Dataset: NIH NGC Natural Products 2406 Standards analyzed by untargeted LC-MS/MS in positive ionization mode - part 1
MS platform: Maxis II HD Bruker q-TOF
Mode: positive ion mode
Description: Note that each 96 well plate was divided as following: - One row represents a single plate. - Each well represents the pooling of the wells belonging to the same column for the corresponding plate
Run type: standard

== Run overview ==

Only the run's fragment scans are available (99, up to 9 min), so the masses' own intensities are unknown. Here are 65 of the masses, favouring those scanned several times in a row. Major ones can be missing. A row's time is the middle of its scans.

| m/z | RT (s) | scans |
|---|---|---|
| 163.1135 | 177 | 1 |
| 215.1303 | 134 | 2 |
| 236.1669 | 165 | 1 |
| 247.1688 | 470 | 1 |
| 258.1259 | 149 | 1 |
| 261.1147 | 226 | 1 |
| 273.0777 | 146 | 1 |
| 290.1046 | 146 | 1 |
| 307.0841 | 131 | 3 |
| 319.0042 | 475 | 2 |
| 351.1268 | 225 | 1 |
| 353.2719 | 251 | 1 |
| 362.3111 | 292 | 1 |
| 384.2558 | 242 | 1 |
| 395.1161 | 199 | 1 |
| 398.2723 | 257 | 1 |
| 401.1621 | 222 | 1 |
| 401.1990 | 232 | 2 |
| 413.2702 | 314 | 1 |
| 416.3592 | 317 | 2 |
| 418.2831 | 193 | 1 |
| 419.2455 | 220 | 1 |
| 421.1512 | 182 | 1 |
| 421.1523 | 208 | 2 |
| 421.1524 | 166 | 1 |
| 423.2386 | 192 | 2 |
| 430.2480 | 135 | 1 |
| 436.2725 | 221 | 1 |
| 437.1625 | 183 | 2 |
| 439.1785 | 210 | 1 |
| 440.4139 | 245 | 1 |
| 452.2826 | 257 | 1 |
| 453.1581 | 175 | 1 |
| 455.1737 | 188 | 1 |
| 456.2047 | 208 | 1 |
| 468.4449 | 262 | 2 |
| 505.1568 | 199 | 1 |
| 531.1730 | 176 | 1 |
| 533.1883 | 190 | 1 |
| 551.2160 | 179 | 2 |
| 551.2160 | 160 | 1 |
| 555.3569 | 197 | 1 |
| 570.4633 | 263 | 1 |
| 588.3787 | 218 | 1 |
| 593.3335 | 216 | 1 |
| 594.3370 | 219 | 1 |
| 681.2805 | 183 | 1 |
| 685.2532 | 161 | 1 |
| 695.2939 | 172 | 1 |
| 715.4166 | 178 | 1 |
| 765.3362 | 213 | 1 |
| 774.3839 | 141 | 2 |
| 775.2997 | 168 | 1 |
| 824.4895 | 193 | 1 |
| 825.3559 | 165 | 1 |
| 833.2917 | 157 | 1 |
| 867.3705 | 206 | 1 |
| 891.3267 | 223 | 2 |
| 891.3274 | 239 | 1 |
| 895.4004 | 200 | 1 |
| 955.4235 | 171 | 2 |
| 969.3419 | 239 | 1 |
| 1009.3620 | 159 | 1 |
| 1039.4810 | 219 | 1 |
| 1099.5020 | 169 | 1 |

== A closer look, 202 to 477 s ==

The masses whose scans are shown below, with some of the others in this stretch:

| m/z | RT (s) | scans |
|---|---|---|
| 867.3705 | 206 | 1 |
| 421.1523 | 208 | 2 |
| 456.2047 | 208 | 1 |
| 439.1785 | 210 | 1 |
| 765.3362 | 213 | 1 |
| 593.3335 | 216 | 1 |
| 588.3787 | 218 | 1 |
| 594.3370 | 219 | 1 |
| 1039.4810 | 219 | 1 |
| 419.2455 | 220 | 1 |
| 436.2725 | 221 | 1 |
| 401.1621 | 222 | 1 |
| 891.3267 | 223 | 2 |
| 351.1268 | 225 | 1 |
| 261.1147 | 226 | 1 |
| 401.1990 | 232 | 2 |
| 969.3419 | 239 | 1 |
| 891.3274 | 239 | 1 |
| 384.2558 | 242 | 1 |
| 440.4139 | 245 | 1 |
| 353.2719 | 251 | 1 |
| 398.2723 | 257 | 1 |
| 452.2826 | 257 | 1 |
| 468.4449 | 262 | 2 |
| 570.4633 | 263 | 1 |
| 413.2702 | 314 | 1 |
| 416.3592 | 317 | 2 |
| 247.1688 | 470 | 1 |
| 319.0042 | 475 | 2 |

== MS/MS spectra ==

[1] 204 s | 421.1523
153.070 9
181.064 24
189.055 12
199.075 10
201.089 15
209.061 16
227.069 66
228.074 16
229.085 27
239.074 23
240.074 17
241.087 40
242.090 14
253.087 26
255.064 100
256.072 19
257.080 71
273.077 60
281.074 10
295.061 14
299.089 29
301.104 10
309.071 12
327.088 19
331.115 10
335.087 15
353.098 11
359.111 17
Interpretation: Assigned ions: 257.080 C15H13O4+, 255.064 C15H11O4+, 227.069 C14H11O3+. C21H25O9+; most likely C21H24O9 as [M+H]+. No structure assigned. Estimated probability 0.91.
Possible structures for C21H24O9 [M+H]+ (probability): Chromomycinone, COC(C(=O)C(O)C(C)O)C1Cc2cc3cc(O)c(C)c(O)c3c(O)c2C(=O)C1O: 50% | Mensacarcin, COc1cccc2c1C(OC)C13OC1(C2=O)C(O)C(C)C(O)(C(=O)C1OC1C)C3O: 3% | something else: 47%

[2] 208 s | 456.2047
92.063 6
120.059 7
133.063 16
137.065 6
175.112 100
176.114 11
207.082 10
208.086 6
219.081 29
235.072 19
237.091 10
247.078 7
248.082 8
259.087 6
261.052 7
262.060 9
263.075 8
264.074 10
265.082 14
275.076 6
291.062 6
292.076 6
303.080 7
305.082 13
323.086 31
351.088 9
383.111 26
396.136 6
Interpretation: Assigned ions: 383.111 C21H19O7+, 219.081 C16H11O+, 175.112 C12H15O+, 133.063 C9H9O+. [M+NH4]+ of C25H26O7: 2-O-methylbutyrolactone I, COC(=O)C1(Cc2ccc(O)c(CC=C(C)C)c2)OC(=O)C(OC)=C1c1ccc(O)cc1, or an isomer much like it. Estimated probability 0.90. Likely class: Phenylpropanoic acids.
Possible structures for C25H26O7 [M+NH4]+ (probability): 2-O-methylbutyrolactone I, COC(=O)C1(Cc2ccc(O)c(CC=C(C)C)c2)OC(=O)C(OC)=C1c1ccc(O)cc1: 44% | something else: 56%

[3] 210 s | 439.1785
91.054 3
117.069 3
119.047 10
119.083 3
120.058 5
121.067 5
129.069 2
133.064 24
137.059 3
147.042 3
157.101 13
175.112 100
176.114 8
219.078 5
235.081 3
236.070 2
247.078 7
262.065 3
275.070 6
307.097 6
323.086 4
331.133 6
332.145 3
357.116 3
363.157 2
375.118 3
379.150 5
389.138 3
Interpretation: Elutes with scan 2, and the two masses fit one molecule, C25H26O7, as [M+NH4]+ there and [M+H]+ here. Peaks explained: 175.112 C12H15O+, 157.101 C12H13+, 133.064 C9H9O+. Tentatively 2-O-methylbutyrolactone I, COC(=O)C1(Cc2ccc(O)c(CC=C(C)C)c2)OC(=O)C(OC)=C1c1ccc(O)cc1 (C25H26O7, [M+H]+). Estimated probability 0.66. Likely class: Phenylpropanoic acids.
Possible structures for C25H26O7 [M+H]+ (probability): 2-O-methylbutyrolactone I, COC(=O)C1(Cc2ccc(O)c(CC=C(C)C)c2)OC(=O)C(OC)=C1c1ccc(O)cc1: 66% | butyrolactone VII, CCOC(=O)C1(Cc2ccc(O)c(CC=C(C)C)c2)OC(=O)C(O)=C1c1ccc(O)cc1: 3% | something else: 31%

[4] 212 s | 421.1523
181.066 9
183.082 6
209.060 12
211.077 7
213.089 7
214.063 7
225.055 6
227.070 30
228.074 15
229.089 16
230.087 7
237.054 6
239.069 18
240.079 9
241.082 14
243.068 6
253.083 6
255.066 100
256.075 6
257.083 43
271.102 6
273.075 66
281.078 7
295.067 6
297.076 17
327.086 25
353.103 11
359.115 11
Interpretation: Assigned product ions: 273.075 C15H13O5+, 255.066 C15H11O4+. C21H25O9+; most likely C21H24O9 as [M+H]+. No structure assigned. Estimated probability 0.92.
Possible structures for C21H24O9 [M+H]+ (probability): Chromomycinone, COC(C(=O)C(O)C(C)O)C1Cc2cc3cc(O)c(C)c(O)c3c(O)c2C(=O)C1O: 50% | Mensacarcin, COc1cccc2c1C(OC)C13OC1(C2=O)C(O)C(C)C(O)(C(=O)C1OC1C)C3O: 3% | something else: 47%

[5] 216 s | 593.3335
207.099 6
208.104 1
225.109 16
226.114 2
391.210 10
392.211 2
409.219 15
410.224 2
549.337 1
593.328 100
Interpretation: Fragment formulas: 225.109 C10H18NaO4+, 207.099 C10H16NaO3+. C30H50NaO10+; most likely C30H50O10 as [M+Na]+. No structure assigned. Estimated probability 0.98. Likely class: Carboxylic acids and derivatives.
Possible structures for C30H50O10 [M+Na]+ (probability): CC(O)CC1CCC(C(C)C(=O)OC(C)CC2CCC(C(C)C(=O)OC(C)CC3CCC(C(C)C(=O)O)O3)O2)O1 (in silico): 13% | O=C(O)CCCCCCCCC(=O)OC(=O)CCCCCCCCC(=O)OC(=O)CCCCCCCCC(=O)O: 8% | something else: 79%

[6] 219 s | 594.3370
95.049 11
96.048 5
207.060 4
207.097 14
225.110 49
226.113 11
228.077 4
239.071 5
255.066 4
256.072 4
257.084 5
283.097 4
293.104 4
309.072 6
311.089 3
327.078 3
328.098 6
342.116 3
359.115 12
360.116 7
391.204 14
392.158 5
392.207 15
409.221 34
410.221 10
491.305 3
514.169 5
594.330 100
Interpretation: C30H50NaO10+; most likely C30H50O10 as [M+Na]+. No structure assigned. The selected precursor is its M+1 isotope peak. Estimated probability 0.75.

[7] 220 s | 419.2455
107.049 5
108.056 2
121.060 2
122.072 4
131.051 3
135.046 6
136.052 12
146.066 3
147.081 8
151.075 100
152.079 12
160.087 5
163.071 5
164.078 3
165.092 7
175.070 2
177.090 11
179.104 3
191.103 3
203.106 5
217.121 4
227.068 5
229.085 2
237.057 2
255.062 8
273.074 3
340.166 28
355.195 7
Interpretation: Fragment formulas: 177.090 C11H13O2+, 151.075 C9H11O2+, 147.081 C10H11O+. COCC(Cc1ccc(OC)c(OC)c1)C(COC)Cc1ccc(OC)c(OC)c1; C24H34O6, [M+H]+. No standard was run. Estimated probability 0.96. Likely class: Dibenzylbutane lignans.
Possible structures for C24H34O6 [M+H]+ (probability): COCC(Cc1ccc(OC)c(OC)c1)C(COC)Cc1ccc(OC)c(OC)c1: 96% | something else: 4%

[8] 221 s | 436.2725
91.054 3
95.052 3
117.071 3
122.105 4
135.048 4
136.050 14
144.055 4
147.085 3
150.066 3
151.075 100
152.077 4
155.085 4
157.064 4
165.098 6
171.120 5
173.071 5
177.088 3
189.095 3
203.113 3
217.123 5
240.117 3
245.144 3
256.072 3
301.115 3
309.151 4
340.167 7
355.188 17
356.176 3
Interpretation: Elutes with scan 7, and together they fit one molecule, C24H34O6, as [M+H]+ there and [M+NH4]+ here. Assigned product ions: 355.188 C22H27O4+, 217.123 C14H17O2+, 151.075 C9H11O2+. Tentatively COCC(Cc1ccc(OC)c(OC)c1)C(COC)Cc1ccc(OC)c(OC)c1 (C24H34O6, [M+NH4]+). Estimated probability 0.58.
Possible structures for C24H34O6 [M+NH4]+ (probability): COCC(Cc1ccc(OC)c(OC)c1)C(COC)Cc1ccc(OC)c(OC)c1: 58% | COc1ccc(CC(CO)C(Cc2ccc(OC)c(OC)c2)C(C)(C)O)cc1OC: 4% | something else: 38%

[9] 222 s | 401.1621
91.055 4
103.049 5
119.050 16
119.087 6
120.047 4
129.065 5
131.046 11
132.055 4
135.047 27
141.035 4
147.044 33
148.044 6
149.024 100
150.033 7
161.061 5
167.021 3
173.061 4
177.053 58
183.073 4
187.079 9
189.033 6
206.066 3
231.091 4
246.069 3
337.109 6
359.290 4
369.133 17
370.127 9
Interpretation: Assigned product ions: 177.053 C10H9O3+, 149.024 C8H5O3+. C22H25O7+; most likely C22H24O7 as [M+H]+. No structure assigned. Estimated probability 0.75.
Possible structures for C22H24O7 [M+H]+ (probability): COCC(Cc1ccc2c(c1)OCO2)C(COC)C(=O)c1ccc2c(c1)OCO2: 11% | Urinaligran, COCC1C(c2ccc3c(c2)OCO3)OC(c2ccc3c(c2)OCO3)C1COC: 8% | something else: 81%

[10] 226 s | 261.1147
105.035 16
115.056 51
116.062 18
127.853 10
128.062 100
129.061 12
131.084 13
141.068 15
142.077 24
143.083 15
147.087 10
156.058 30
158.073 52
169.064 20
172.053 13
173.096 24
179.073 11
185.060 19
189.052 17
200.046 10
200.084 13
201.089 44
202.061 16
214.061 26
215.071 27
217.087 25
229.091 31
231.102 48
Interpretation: Fragments: 231.102 C14H15O3+, 201.089 C13H13O2+, 115.056 C9H7+. Best ion formula, uncertain: C15H17O4+. Estimated probability 0.62.

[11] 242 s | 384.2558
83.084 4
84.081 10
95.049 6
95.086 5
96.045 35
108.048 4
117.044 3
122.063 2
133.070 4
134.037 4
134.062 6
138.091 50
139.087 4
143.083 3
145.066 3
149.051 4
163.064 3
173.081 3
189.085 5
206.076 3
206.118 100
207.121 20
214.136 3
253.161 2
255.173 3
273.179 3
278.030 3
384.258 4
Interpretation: Assigned ions: 206.118 C12H16NO2+, 138.091 C8H12NO+, 134.062 C8H8NO+, 96.045 C5H6NO+, 95.049 C6H7O+, 84.081 C5H10N+. Best ion formula, uncertain: C24H34NO3+. Estimated probability 0.59.
Possible structures for C24H35NO4 [M+H-H2O]+ (probability): Aspochalasin D, CC1=CC2C=C(C)C(C)C3C(CC(C)C)N=C(O)C23C(=O)C=CC(O)C(O)CC1: 10% | something else: 90%

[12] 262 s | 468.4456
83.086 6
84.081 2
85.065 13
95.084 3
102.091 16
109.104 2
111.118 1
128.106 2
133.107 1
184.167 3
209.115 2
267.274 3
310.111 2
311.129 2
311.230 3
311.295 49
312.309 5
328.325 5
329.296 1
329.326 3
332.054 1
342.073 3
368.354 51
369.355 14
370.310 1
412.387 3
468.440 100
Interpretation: Fragment formulas: 368.354 C23H46NO2+, 311.295 C20H39O2+, 102.091 C5H12NO+, 85.065 C5H9O+. Tentatively CCCCCCCCCCCCCCCCCC(=O)OCCN1C(C)(C)CC(O)CC1(C)C or a related isomer (C29H57NO3, [M+H]+). Estimated probability 0.68.

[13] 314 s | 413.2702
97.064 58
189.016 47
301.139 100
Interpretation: Assigned product ions: 301.139 C16H22NaO4+, 189.016 C8H6NaO4+. Best ion formula, uncertain: C24H38NaO4+. Estimated probability 0.59. Likely class: Benzene and substituted derivatives.

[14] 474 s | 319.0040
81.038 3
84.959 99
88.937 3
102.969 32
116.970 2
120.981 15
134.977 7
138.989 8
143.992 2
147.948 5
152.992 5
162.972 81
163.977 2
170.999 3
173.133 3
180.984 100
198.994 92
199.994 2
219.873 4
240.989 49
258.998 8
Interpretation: Likely inorganic or metal-containing ion. Estimated probability 0.80.

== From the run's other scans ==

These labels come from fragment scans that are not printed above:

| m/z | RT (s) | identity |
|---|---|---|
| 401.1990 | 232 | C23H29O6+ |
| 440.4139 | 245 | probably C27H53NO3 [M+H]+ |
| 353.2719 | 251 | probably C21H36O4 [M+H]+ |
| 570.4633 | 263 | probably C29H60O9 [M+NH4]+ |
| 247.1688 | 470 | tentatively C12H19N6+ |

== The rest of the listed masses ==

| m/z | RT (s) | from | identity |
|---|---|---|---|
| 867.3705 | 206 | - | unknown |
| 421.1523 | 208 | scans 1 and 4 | probably C21H24O9 [M+H]+ |
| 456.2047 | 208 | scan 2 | 2-O-methylbutyrolactone I or an isomer, C25H26O7 [M+NH4]+ |
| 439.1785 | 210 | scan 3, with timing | probably [M+H]+ of the molecule that gives 456.2047 (2-O-methylbutyrolactone I or an isomer) |
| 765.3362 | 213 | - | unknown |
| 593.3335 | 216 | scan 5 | probably C30H50O10 [M+Na]+ |
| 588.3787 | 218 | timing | probably [M+NH4]+ of the molecule that gives 593.3335 (C30H50O10) |
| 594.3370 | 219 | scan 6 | perhaps an isotope peak of C30H50NaO10+ |
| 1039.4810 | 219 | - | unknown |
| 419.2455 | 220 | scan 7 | COCC(Cc1ccc(OC)c(OC)c1)C(COC)Cc1ccc(OC)c(OC)c1, C24H34O6 [M+H]+ |
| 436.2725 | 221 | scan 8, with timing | probably [M+NH4]+ of the molecule that gives 419.2455 (C24H34O6) |
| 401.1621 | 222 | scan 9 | probably C22H24O7 [M+H]+ |
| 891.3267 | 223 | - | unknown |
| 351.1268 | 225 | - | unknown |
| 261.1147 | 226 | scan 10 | tentatively C15H17O4+ |
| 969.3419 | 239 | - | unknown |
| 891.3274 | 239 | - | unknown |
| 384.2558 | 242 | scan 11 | tentatively C24H34NO3+ |
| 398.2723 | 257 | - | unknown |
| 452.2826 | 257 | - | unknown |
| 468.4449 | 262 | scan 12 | tentatively CCCCCCCCCCCCCCCCCC(=O)OCCN1C(C)(C)CC(O)CC1(C)C or an isomer, C29H57NO3 [M+H]+, usually a lab contaminant |
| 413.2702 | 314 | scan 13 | tentatively C24H38NaO4+ |
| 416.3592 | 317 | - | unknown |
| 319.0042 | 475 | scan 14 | probably an inorganic or metal-containing ion |

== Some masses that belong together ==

- At 208 s, 2 masses probably come from one molecule, 2-O-methylbutyrolactone I or an isomer (C25H26O7): 456.2047 [M+NH4]+ and 439.1785 [M+H]+.
- At 216 s, 2 masses probably come from one molecule, C30H50O10: 593.3335 [M+Na]+ and 588.3787 [M+NH4]+.
- At 220 s, 2 masses probably come from one molecule, COCC(Cc1ccc(OC)c(OC)c1)C(COC)Cc1ccc(OC)c(OC)c1 (C24H34O6): 419.2455 [M+H]+ and 436.2725 [M+NH4]+.